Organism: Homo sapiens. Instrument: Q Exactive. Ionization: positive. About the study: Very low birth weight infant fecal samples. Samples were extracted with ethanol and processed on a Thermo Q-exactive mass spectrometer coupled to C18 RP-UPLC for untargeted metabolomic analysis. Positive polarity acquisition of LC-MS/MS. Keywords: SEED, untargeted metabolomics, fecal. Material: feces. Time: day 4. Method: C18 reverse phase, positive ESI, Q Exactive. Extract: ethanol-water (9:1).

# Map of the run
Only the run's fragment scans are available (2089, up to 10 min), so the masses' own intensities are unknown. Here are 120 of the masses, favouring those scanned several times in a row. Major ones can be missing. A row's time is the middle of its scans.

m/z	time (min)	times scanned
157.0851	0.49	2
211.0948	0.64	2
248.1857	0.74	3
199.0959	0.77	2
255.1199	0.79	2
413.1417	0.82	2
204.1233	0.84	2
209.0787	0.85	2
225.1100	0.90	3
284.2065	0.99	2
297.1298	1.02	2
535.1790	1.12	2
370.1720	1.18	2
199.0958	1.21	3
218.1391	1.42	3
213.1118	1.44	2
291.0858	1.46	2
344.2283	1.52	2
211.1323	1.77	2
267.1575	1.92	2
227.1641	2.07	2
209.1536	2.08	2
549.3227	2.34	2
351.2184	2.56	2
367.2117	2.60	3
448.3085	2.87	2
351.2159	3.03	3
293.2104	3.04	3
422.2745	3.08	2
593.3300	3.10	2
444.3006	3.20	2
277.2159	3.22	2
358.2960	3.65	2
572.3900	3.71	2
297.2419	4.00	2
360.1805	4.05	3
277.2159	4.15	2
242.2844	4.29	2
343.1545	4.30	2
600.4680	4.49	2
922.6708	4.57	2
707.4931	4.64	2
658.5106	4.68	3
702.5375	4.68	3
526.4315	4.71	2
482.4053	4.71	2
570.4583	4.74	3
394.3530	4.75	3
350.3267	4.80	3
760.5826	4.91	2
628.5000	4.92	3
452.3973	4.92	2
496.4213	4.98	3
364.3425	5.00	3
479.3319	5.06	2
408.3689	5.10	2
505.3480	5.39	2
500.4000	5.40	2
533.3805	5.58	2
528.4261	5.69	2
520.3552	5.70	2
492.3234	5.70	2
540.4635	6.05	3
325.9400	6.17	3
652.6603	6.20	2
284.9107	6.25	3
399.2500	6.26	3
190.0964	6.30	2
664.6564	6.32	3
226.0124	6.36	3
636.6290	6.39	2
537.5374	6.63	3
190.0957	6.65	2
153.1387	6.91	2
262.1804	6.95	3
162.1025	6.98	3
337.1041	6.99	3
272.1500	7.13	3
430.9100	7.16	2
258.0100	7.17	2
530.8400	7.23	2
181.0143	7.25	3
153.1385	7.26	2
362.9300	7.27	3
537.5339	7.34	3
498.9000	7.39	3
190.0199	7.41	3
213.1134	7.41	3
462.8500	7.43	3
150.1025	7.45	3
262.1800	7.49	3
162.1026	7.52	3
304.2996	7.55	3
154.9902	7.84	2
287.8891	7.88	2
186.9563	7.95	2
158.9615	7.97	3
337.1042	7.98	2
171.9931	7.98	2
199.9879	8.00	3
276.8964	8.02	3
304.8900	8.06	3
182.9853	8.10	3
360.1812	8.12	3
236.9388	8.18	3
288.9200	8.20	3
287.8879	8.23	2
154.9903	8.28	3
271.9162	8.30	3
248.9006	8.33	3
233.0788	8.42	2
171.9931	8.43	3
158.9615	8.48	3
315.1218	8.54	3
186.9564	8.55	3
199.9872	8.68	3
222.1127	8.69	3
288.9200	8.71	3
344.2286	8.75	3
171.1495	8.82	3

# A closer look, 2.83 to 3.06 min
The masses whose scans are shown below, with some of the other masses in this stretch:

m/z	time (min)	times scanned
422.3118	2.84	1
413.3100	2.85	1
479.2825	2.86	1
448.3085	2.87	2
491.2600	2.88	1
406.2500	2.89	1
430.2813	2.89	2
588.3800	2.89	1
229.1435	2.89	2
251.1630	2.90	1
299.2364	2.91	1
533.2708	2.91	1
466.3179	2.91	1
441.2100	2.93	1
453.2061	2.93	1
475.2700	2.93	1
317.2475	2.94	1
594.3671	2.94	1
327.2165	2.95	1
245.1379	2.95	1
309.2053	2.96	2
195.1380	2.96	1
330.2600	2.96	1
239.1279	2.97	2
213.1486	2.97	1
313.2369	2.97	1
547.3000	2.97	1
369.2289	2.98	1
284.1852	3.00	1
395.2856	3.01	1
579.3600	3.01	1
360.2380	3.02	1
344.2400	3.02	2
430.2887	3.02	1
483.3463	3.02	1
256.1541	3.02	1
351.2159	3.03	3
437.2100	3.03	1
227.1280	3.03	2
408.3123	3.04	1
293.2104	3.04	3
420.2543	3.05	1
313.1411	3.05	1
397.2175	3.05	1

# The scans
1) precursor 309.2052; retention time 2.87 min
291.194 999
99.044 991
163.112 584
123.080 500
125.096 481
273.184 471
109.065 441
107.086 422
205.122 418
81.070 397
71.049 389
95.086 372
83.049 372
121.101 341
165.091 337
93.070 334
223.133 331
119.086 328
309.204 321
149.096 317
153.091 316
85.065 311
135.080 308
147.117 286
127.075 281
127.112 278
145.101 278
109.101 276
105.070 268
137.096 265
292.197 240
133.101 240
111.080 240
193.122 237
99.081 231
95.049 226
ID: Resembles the [M+H-H2O]+ spectrum of FA 18:3;O2 (m/z 293.2111); the precursor differs by +O. Ion formula C18H29O4+. Treat the relationship as a lead only.
Peak formulas, by exact mass: m/z 71.049 C4H7O+; m/z 81.070 C6H9+; m/z 83.049 C5H7O+; m/z 85.065 C5H9O+; m/z 93.070 C7H9+; m/z 95.049 C6H7O+; m/z 95.086 C7H11+; m/z 99.044 C5H7O2+; m/z 99.081 C6H11O+; m/z 105.070 C8H9+; m/z 107.086 C8H11+; m/z 109.065 C7H9O+; m/z 109.101 C8H13+; m/z 111.080 C7H11O+; m/z 119.086 C9H11+; m/z 123.080 C8H11O+; m/z 125.096 C8H13O+; m/z 127.075 C7H11O2+; m/z 133.101 C10H13+; m/z 135.080 C9H11O+; m/z 137.096 C9H13O+; m/z 145.101 C11H13+; m/z 147.117 C11H15+; m/z 149.096 C10H13O+; m/z 153.091 C9H13O2+; m/z 163.112 C11H15O+; m/z 165.091 C10H13O2+; m/z 193.122 C12H17O2+; m/z 205.122 C13H17O2+; m/z 223.133 C13H19O3+ (loss of C5H10O); m/z 291.194 C18H27O3+ (loss of H2O); m/z 309.204 C18H29O4+ precursor

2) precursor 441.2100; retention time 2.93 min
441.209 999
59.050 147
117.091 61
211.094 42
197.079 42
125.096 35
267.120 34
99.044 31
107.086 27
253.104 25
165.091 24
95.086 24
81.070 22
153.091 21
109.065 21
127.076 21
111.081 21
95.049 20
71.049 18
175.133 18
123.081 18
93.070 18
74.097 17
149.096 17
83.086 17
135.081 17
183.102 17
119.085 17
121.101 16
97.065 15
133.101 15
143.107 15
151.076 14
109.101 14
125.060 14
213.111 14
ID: Likely formula C20H34O9 ([M+Na]+, ion C20H34NaO9+).
Peak formulas, by exact mass: m/z 59.050 C3H7O+; m/z 71.049 C4H7O+; m/z 81.070 C6H9+; m/z 83.086 C6H11+; m/z 93.070 C7H9+; m/z 95.049 C6H7O+; m/z 95.086 C7H11+; m/z 97.065 C6H9O+; m/z 99.044 C5H7O2+; m/z 107.086 C8H11+; m/z 109.065 C7H9O+; m/z 109.101 C8H13+; m/z 111.081 C7H11O+; m/z 117.091 C6H13O2+; m/z 119.085 C9H11+; m/z 123.081 C8H11O+; m/z 125.060 C7H9O2+; m/z 125.096 C8H13O+; m/z 127.076 C7H11O2+; m/z 133.101 C10H13+; m/z 135.081 C9H11O+; m/z 143.107 C8H15O2+; m/z 149.096 C10H13O+; m/z 151.076 C9H11O2+; m/z 153.091 C9H13O2+; m/z 165.091 C10H13O2+; m/z 175.133 C9H19O3+; m/z 183.102 C10H15O3+; m/z 197.079 C8H14NaO4+; m/z 211.094 C9H16NaO4+; m/z 213.111 C11H17O4+; m/z 253.104 C11H18NaO5+; m/z 267.120 C12H20NaO5+; m/z 441.209 C20H34NaO9+ precursor

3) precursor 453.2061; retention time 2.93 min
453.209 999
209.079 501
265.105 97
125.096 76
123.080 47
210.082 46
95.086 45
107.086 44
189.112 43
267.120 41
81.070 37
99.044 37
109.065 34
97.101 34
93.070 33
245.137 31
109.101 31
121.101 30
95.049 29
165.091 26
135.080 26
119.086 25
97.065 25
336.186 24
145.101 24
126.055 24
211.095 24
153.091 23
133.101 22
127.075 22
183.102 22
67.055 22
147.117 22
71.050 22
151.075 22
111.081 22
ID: Likely formula C21H34O9 ([M+Na]+, ion C21H34NaO9+).
Peak formulas, by exact mass: m/z 67.055 C5H7+; m/z 71.050 C4H7O+; m/z 81.070 C6H9+; m/z 93.070 C7H9+; m/z 95.049 C6H7O+; m/z 95.086 C7H11+; m/z 97.065 C6H9O+; m/z 97.101 C7H13+; m/z 99.044 C5H7O2+; m/z 107.086 C8H11+; m/z 109.065 C7H9O+; m/z 109.101 C8H13+; m/z 111.081 C7H11O+; m/z 119.086 C9H11+; m/z 123.080 C8H11O+; m/z 125.096 C8H13O+; m/z 127.075 C7H11O2+; m/z 133.101 C10H13+; m/z 135.080 C9H11O+; m/z 145.101 C11H13+; m/z 147.117 C11H15+; m/z 151.075 C9H11O2+; m/z 153.091 C9H13O2+; m/z 165.091 C10H13O2+; m/z 183.102 C10H15O3+; m/z 189.112 C9H17O4+; m/z 209.079 C9H14NaO4+; m/z 211.095 C9H16NaO4+; m/z 265.105 C12H18NaO5+; m/z 267.120 C12H20NaO5+; m/z 453.209 C21H34NaO9+ precursor

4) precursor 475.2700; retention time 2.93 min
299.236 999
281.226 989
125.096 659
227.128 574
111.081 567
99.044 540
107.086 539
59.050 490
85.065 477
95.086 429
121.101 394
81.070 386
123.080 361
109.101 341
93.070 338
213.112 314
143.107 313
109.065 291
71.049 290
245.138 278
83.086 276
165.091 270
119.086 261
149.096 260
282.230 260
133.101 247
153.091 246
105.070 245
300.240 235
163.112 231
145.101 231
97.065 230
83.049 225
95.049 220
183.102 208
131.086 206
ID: Mass differences fit C6H8O6 to 299.236. By mass alone: 145.101 C11H13+, 133.101 C10H13+, 131.086 C10H11+, 119.086 C9H11+, 109.101 C8H13+, 107.086 C8H11+, 105.070 C8H9+, 95.086 C7H11+, 93.070 C7H9+, 83.086 C6H11+, 81.070 C6H9+, 59.050 C3H7O+. Candidate ion formulas, none certain: C27H39O7+ 0.49.

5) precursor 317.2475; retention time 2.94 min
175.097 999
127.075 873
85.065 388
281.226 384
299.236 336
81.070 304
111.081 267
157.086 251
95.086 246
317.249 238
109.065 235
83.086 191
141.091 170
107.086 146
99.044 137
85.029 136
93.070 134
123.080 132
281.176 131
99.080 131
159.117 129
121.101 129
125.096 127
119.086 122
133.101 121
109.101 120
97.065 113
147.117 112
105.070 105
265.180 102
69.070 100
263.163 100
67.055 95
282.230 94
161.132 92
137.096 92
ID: Likely formula C21H32O2 ([M+H]+, ion C21H33O2+).
Possible structures for C21H32O2 [M+H]+ (probability): 5beta-pregnan-3,20-dione, CC(=O)C1CCC2C3CCC4CC(=O)CCC4(C)C3CCC12C (0.20); not listed (0.80)
Peak formulas, by exact mass: m/z 67.055 C5H7+; m/z 69.070 C5H9+; m/z 81.070 C6H9+; m/z 83.086 C6H11+; m/z 85.029 C4H5O2+; m/z 85.065 C5H9O+; m/z 93.070 C7H9+; m/z 95.086 C7H11+; m/z 97.065 C6H9O+; m/z 99.044 C5H7O2+; m/z 99.080 C6H11O+; m/z 105.070 C8H9+; m/z 107.086 C8H11+; m/z 109.065 C7H9O+; m/z 109.101 C8H13+; m/z 111.081 C7H11O+; m/z 119.086 C9H11+; m/z 123.080 C8H11O+; m/z 125.096 C8H13O+; m/z 127.075 C7H11O2+; m/z 133.101 C10H13+; m/z 137.096 C9H13O+; m/z 141.091 C8H13O2+; m/z 147.117 C11H15+; m/z 159.117 C12H15+; m/z 161.132 C12H17+; m/z 281.226 C21H29+ (loss of 2 H2O); m/z 299.236 C21H31O+ (loss of H2O); m/z 317.249 C21H33O2+ precursor

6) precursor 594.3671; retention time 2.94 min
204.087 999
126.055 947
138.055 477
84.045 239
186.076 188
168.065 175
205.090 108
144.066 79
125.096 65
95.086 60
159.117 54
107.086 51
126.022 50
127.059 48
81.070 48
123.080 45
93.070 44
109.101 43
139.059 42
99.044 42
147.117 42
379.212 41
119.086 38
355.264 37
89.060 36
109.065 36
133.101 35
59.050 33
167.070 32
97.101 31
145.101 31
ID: [M+H]+ of C32H51NO9; a weak lead is CC(=O)NC1C(OC2C=C3CC(O)CCC3(C)C3CCC4(C)C(C(C)CCC(=O)O)CCC4C23)OC(CO)C(O)C1O or something close to it. Class: Steroids and steroid derivatives.
Possible structures (probability): CC(=O)NC1C(OC2C=C3CC(O)CCC3(C)C3CCC4(C)C(C(C)CCC(=O)O)CCC4C23)OC(CO)C(O)C1O as [M+H]+ (0.34); CC(=O)NC1C(OC2CCC3(C)C(C2)C(O)C(O)C2C4CCC(C(C)CCC(=O)O)C4(C)CCC23)OC(CO)C(O)C1O as [M+H-H2O]+ (0.08); not listed (0.58)
Peak formulas, by exact mass: m/z 81.070 C6H9+; m/z 84.045 C4H6NO+; m/z 93.070 C7H9+; m/z 95.086 C7H11+; m/z 99.044 C5H7O2+; m/z 107.086 C8H11+; m/z 109.101 C8H13+; m/z 123.080 C8H11O+; m/z 125.096 C8H13O+; m/z 126.055 C6H8NO2+; m/z 138.055 C7H8NO2+; m/z 144.066 C6H10NO3+; m/z 147.117 C11H15+; m/z 159.117 C12H15+; m/z 168.065 C8H10NO3+; m/z 186.076 C8H12NO4+; m/z 204.087 C8H14NO5+; m/z 379.212 C21H31O6+

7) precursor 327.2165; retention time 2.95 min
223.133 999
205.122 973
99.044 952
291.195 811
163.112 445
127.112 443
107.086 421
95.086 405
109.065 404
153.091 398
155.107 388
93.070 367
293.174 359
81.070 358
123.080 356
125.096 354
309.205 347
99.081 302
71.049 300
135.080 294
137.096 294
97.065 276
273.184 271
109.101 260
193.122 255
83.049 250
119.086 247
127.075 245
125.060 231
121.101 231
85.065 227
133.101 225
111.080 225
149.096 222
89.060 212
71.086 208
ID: Ion formula C18H31O5+; adduct and structure open.
Peak formulas, by exact mass: m/z 71.049 C4H7O+; m/z 71.086 C5H11+; m/z 81.070 C6H9+; m/z 83.049 C5H7O+; m/z 85.065 C5H9O+; m/z 93.070 C7H9+; m/z 95.086 C7H11+; m/z 97.065 C6H9O+; m/z 99.044 C5H7O2+; m/z 99.081 C6H11O+; m/z 107.086 C8H11+; m/z 109.065 C7H9O+; m/z 109.101 C8H13+; m/z 111.080 C7H11O+; m/z 119.086 C9H11+; m/z 123.080 C8H11O+; m/z 125.060 C7H9O2+; m/z 125.096 C8H13O+; m/z 127.075 C7H11O2+; m/z 127.112 C8H15O+; m/z 133.101 C10H13+; m/z 135.080 C9H11O+; m/z 137.096 C9H13O+; m/z 149.096 C10H13O+; m/z 153.091 C9H13O2+; m/z 155.107 C9H15O2+; m/z 163.112 C11H15O+; m/z 193.122 C12H17O2+; m/z 223.133 C13H19O3+; m/z 273.184 C18H25O2+ (loss of 3 H2O); m/z 291.195 C18H27O3+ (loss of 2 H2O); m/z 293.174 C17H25O4+; m/z 309.205 C18H29O4+ (loss of H2O)

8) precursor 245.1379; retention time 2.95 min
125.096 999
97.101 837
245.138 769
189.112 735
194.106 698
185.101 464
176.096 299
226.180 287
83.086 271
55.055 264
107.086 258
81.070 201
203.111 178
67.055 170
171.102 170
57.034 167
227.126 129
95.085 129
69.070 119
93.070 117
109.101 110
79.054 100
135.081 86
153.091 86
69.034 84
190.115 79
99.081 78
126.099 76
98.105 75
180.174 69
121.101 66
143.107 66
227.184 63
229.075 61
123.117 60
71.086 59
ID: Ion formula probably C12H21O5+.
Peak formulas, by exact mass: m/z 55.055 C4H7+; m/z 57.034 C3H5O+; m/z 67.055 C5H7+; m/z 69.034 C4H5O+; m/z 69.070 C5H9+; m/z 71.086 C5H11+; m/z 79.054 C6H7+; m/z 81.070 C6H9+; m/z 83.086 C6H11+; m/z 93.070 C7H9+; m/z 95.085 C7H11+; m/z 97.101 C7H13+; m/z 99.081 C6H11O+; m/z 107.086 C8H11+; m/z 109.101 C8H13+; m/z 123.117 C9H15+; m/z 125.096 C8H13O+; m/z 135.081 C9H11O+; m/z 143.107 C8H15O2+; m/z 153.091 C9H13O2+ (loss of C3H8O3); m/z 171.102 C9H15O3+ (loss of C3H6O2); m/z 189.112 C9H17O4+ (loss of C3H4O); m/z 245.138 C12H21O5+ precursor

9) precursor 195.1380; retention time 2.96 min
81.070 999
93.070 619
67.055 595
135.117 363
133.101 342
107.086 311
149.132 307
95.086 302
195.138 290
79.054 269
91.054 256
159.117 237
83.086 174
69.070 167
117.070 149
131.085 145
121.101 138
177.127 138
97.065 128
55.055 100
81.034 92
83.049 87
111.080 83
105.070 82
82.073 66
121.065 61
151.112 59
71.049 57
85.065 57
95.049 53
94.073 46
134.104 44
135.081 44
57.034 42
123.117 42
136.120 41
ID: Ion formula C12H19O2+; adduct and structure open.
Peak formulas, by exact mass: m/z 55.055 C4H7+; m/z 57.034 C3H5O+; m/z 67.055 C5H7+; m/z 69.070 C5H9+; m/z 71.049 C4H7O+; m/z 79.054 C6H7+; m/z 81.034 C5H5O+; m/z 81.070 C6H9+; m/z 83.049 C5H7O+; m/z 83.086 C6H11+; m/z 85.065 C5H9O+; m/z 91.054 C7H7+; m/z 93.070 C7H9+; m/z 95.049 C6H7O+; m/z 95.086 C7H11+; m/z 97.065 C6H9O+ (loss of C6H10O); m/z 105.070 C8H9+ (loss of C4H10O2); m/z 107.086 C8H11+ (loss of C4H8O2); m/z 111.080 C7H11O+ (loss of C5H8O); m/z 117.070 C9H9+; m/z 121.065 C8H9O+ (loss of C4H10O); m/z 123.117 C9H15+ (loss of C3H4O2); m/z 131.085 C10H11+; m/z 133.101 C10H13+ (loss of C2H6O2); m/z 135.081 C9H11O+ (loss of C3H8O); m/z 135.117 C10H15+ (loss of C2H4O2); m/z 149.132 C11H17+ (loss of CH2O2); m/z 151.112 C10H15O+ (loss of C2H4O); m/z 159.117 C12H15+ (loss of 2 H2O); m/z 177.127 C12H17O+ (loss of H2O); m/z 195.138 C12H19O2+ precursor

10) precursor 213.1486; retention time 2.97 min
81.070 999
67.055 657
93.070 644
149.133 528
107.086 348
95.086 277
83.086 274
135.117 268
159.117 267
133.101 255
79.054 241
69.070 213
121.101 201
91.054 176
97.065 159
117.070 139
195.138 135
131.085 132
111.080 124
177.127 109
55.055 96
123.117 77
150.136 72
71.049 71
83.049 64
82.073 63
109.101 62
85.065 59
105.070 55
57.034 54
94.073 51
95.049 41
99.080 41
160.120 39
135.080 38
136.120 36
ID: Ion formula C12H21O3+; adduct and structure open.
Peak formulas, by exact mass: m/z 55.055 C4H7+; m/z 57.034 C3H5O+; m/z 67.055 C5H7+; m/z 69.070 C5H9+; m/z 71.049 C4H7O+; m/z 79.054 C6H7+; m/z 81.070 C6H9+; m/z 83.049 C5H7O+; m/z 83.086 C6H11+; m/z 85.065 C5H9O+; m/z 91.054 C7H7+; m/z 93.070 C7H9+; m/z 95.049 C6H7O+; m/z 95.086 C7H11+; m/z 97.065 C6H9O+; m/z 99.080 C6H11O+; m/z 105.070 C8H9+; m/z 107.086 C8H11+; m/z 109.101 C8H13+; m/z 111.080 C7H11O+; m/z 117.070 C9H9+; m/z 123.117 C9H15+ (loss of C3H6O3); m/z 131.085 C10H11+; m/z 133.101 C10H13+; m/z 135.117 C10H15+ (loss of C2H6O3); m/z 149.133 C11H17+ (loss of CH2O2 + H2O); m/z 159.117 C12H15+ (loss of 3 H2O); m/z 177.127 C12H17O+ (loss of 2 H2O); m/z 195.138 C12H19O2+ (loss of H2O)

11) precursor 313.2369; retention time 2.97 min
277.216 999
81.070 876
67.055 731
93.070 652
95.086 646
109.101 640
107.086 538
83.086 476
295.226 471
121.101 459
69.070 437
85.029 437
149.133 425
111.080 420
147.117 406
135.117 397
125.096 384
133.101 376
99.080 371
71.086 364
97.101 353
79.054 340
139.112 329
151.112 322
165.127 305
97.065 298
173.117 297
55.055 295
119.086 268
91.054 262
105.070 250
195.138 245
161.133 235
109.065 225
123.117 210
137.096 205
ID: Ion formula C18H33O4+; adduct and structure open.
Peak formulas, by exact mass: m/z 55.055 C4H7+; m/z 67.055 C5H7+; m/z 69.070 C5H9+; m/z 71.086 C5H11+; m/z 79.054 C6H7+; m/z 81.070 C6H9+; m/z 83.086 C6H11+; m/z 85.029 C4H5O2+; m/z 91.054 C7H7+; m/z 93.070 C7H9+; m/z 95.086 C7H11+; m/z 97.065 C6H9O+; m/z 97.101 C7H13+; m/z 99.080 C6H11O+; m/z 105.070 C8H9+; m/z 107.086 C8H11+; m/z 109.065 C7H9O+; m/z 109.101 C8H13+; m/z 111.080 C7H11O+; m/z 119.086 C9H11+; m/z 123.117 C9H15+; m/z 125.096 C8H13O+; m/z 133.101 C10H13+; m/z 135.117 C10H15+; m/z 137.096 C9H13O+; m/z 139.112 C9H15O+; m/z 147.117 C11H15+; m/z 149.133 C11H17+; m/z 151.112 C10H15O+; m/z 161.133 C12H17+; m/z 165.127 C11H17O+; m/z 173.117 C9H17O3+; m/z 195.138 C12H19O2+; m/z 277.216 C18H29O2+ (loss of 2 H2O); m/z 295.226 C18H31O3+ (loss of H2O)

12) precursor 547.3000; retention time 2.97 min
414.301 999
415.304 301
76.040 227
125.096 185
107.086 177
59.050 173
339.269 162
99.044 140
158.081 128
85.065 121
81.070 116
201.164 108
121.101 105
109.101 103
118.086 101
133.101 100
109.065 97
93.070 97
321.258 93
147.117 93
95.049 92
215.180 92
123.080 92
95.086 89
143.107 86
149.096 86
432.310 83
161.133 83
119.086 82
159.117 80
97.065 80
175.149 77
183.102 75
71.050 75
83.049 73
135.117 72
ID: By mass alone: 161.133 C12H17+, 159.117 C12H15+, 147.117 C11H15+, 135.117 C10H15+, 133.101 C10H13+, 119.086 C9H11+, 118.086 C5H12NO2+, 109.101 C8H13+, 107.086 C8H11+, 95.086 C7H11+, 93.070 C7H9+, 81.070 C6H9+, 76.040 C2H6NO2+, 71.050 C4H7O+, 59.050 C3H7O+.

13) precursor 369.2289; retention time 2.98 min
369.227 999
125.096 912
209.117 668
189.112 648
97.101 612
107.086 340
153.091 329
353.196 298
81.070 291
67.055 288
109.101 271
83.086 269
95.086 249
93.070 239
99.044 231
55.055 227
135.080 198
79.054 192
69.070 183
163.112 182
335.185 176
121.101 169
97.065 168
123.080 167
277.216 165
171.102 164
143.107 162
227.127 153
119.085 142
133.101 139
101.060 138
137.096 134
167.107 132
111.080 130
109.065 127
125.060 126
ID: Ion formula C20H33O6+; adduct and structure open. This ion alone may not settle the call.
Peak formulas, by exact mass: m/z 55.055 C4H7+; m/z 67.055 C5H7+; m/z 69.070 C5H9+; m/z 79.054 C6H7+; m/z 81.070 C6H9+; m/z 83.086 C6H11+; m/z 93.070 C7H9+; m/z 95.086 C7H11+; m/z 97.065 C6H9O+; m/z 97.101 C7H13+; m/z 99.044 C5H7O2+; m/z 101.060 C5H9O2+; m/z 107.086 C8H11+; m/z 109.065 C7H9O+; m/z 109.101 C8H13+; m/z 111.080 C7H11O+; m/z 119.085 C9H11+; m/z 123.080 C8H11O+; m/z 125.060 C7H9O2+; m/z 125.096 C8H13O+; m/z 133.101 C10H13+; m/z 135.080 C9H11O+; m/z 137.096 C9H13O+; m/z 143.107 C8H15O2+; m/z 153.091 C9H13O2+; m/z 163.112 C11H15O+; m/z 167.107 C10H15O2+; m/z 171.102 C9H15O3+; m/z 189.112 C9H17O4+; m/z 209.117 C12H17O3+; m/z 227.127 C12H19O4+; m/z 277.216 C18H29O2+ (loss of C2H4O4); m/z 335.185 C19H27O5+; m/z 353.196 C19H29O6+ (loss of CH4); m/z 369.227 C20H33O6+ precursor

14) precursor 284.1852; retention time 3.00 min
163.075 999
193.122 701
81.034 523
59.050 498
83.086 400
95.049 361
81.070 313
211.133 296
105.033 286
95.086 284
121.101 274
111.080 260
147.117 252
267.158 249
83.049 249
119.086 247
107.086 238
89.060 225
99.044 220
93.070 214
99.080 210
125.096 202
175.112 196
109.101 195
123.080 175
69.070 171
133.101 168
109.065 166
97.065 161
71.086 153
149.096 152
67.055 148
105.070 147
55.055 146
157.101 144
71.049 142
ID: Likely formula C15H22O4 ([M+NH4]+, ion C15H26NO4+).
Peak formulas, by exact mass: m/z 55.055 C4H7+; m/z 59.050 C3H7O+; m/z 67.055 C5H7+; m/z 69.070 C5H9+; m/z 71.049 C4H7O+; m/z 71.086 C5H11+; m/z 81.034 C5H5O+; m/z 81.070 C6H9+; m/z 83.049 C5H7O+; m/z 83.086 C6H11+; m/z 93.070 C7H9+; m/z 95.049 C6H7O+; m/z 95.086 C7H11+; m/z 97.065 C6H9O+; m/z 99.044 C5H7O2+; m/z 99.080 C6H11O+; m/z 105.033 C7H5O+; m/z 105.070 C8H9+; m/z 107.086 C8H11+; m/z 109.065 C7H9O+; m/z 109.101 C8H13+; m/z 111.080 C7H11O+; m/z 119.086 C9H11+; m/z 123.080 C8H11O+; m/z 125.096 C8H13O+; m/z 133.101 C10H13+; m/z 147.117 C11H15+; m/z 149.096 C10H13O+; m/z 157.101 C12H13+; m/z 175.112 C12H15O+; m/z 193.122 C12H17O2+ (loss of C3H9NO2); m/z 211.133 C12H19O3+ (loss of C3H7NO); m/z 267.158 C15H23O4+ (loss of NH3)

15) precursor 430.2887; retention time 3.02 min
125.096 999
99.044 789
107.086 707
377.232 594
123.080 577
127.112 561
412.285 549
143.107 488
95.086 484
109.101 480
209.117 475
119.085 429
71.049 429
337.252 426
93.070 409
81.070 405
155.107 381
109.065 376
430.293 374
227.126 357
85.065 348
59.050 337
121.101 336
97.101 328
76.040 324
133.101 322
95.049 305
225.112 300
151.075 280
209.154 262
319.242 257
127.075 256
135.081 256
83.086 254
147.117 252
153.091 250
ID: By mass alone: 147.117 C11H15+, 133.101 C10H13+, 119.085 C9H11+, 109.101 C8H13+, 107.086 C8H11+, 97.101 C7H13+, 95.086 C7H11+, 93.070 C7H9+, 83.086 C6H11+, 81.070 C6H9+, 76.040 C2H6NO2+, 59.050 C3H7O+.

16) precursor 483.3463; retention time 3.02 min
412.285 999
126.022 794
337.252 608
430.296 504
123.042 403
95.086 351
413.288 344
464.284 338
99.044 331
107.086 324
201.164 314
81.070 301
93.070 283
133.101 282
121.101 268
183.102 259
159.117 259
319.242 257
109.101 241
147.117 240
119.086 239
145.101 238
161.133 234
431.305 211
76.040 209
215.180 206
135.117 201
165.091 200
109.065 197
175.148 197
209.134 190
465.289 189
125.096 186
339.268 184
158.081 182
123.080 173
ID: Likely glycocholic acid, CC(CCC(=O)NCC(=O)O)C1CCC2C3C(O)CC4CC(O)CCC4(C)C3CC(O)C12C or a close isomer (C26H43NO6, [M+NH4]+). Class: Steroids and steroid derivatives. A better scan would help confirm this.
Possible structures for C26H43NO6 [M+NH4]+ (probability): glycocholic acid, CC(CCC(=O)NCC(=O)O)C1CCC2C3C(O)CC4CC(O)CCC4(C)C3CC(O)C12C (0.15); CC(CCC(=O)NCC(=O)O)C1CCC2C3(O)CCC4CC(O)CCC4(C)C3CC(O)C12C (0.08); glycohyocholic acid, CC(CCC(=O)NCC(=O)O)C1CCC2C3C(O)C(O)C4CC(O)CCC4(C)C3CCC12C (0.08); CC(CCC(=O)NCC(=O)O)C1CCC2C3CC(O)C4CC(O)CCC4(C)C3CC(O)C12C (0.05); not listed (0.64)
Peak formulas, by exact mass: m/z 76.040 C2H6NO2+; m/z 81.070 C6H9+; m/z 93.070 C7H9+; m/z 95.086 C7H11+; m/z 99.044 C5H7O2+; m/z 107.086 C8H11+; m/z 109.065 C7H9O+; m/z 109.101 C8H13+; m/z 119.086 C9H11+; m/z 123.080 C8H11O+; m/z 125.096 C8H13O+; m/z 133.101 C10H13+; m/z 135.117 C10H15+; m/z 145.101 C11H13+; m/z 147.117 C11H15+; m/z 158.081 C7H12NO3+; m/z 159.117 C12H15+; m/z 161.133 C12H17+; m/z 165.091 C10H13O2+; m/z 175.148 C13H19+; m/z 183.102 C10H15O3+; m/z 201.164 C15H21+; m/z 209.134 C16H17+; m/z 215.180 C16H23+; m/z 319.242 C24H31+; m/z 337.252 C24H33O+; m/z 339.268 C24H35O+; m/z 412.285 C26H38NO3+; m/z 430.296 C26H40NO4+ (loss of 2 H2O + NH3); m/z 431.305 C26H41NO4+•

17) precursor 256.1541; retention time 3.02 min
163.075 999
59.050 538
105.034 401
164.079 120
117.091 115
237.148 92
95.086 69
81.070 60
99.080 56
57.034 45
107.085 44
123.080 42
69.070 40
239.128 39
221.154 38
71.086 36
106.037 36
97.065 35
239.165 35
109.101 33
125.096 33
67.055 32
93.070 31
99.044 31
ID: Likely formula C13H18O4 ([M+NH4]+, ion C13H22NO4+). Class: Benzene and substituted derivatives.
Peak formulas, by exact mass: m/z 57.034 C3H5O+; m/z 59.050 C3H7O+; m/z 81.070 C6H9+; m/z 95.086 C7H11+; m/z 99.080 C6H11O+; m/z 105.034 C7H5O+; m/z 107.085 C8H11+; m/z 117.091 C6H13O2+; m/z 123.080 C8H11O+; m/z 163.075 C10H11O2+

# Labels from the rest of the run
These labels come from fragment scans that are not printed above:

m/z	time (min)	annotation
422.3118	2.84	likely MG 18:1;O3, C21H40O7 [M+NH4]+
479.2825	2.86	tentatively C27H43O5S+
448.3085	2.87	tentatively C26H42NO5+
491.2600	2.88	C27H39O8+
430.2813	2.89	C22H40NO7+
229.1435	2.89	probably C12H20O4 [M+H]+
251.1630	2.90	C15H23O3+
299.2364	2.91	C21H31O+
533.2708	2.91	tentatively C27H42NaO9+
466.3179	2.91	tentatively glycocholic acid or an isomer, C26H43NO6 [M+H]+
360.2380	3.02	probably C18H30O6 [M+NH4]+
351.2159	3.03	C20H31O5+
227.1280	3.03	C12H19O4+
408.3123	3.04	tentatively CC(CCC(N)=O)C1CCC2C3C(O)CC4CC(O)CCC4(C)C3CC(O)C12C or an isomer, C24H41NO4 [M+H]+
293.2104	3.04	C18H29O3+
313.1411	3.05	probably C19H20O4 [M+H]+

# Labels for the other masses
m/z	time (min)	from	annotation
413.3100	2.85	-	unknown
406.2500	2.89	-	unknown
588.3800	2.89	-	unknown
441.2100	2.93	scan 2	probably C20H34O9 [M+Na]+
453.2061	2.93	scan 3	probably C21H34O9 [M+Na]+
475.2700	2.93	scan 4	unknown
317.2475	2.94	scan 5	probably C21H32O2 [M+H]+
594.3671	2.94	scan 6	tentatively CC(=O)NC1C(OC2C=C3CC(O)CCC3(C)C3CCC4(C)C(C(C)CCC(=O)O)CCC4C23)OC(CO)C(O)C1O or an isomer, C32H51NO9 [M+H]+
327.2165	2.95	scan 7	C18H31O5+
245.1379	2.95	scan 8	tentatively C12H21O5+
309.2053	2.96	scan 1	C18H29O4+
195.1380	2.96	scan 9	C12H19O2+
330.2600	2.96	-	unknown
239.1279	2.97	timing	probably [M+H]+ of the molecule that gives 256.1541 (C13H18O4)
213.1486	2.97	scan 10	C12H21O3+
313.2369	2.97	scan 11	C18H33O4+
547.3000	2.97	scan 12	unknown
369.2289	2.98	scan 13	probably C20H33O6+
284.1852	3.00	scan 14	probably C15H22O4 [M+NH4]+
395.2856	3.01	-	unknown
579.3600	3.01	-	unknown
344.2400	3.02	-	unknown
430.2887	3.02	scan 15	unknown
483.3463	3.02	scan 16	likely glycocholic acid or an isomer, C26H43NO6 [M+NH4]+
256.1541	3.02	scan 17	probably C13H18O4 [M+NH4]+
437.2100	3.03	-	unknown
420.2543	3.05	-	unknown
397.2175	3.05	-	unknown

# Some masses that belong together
- At 3.02 min, 2 masses probably come from one molecule, C13H18O4: 256.1541 [M+NH4]+ and 239.1279 [M+H]+.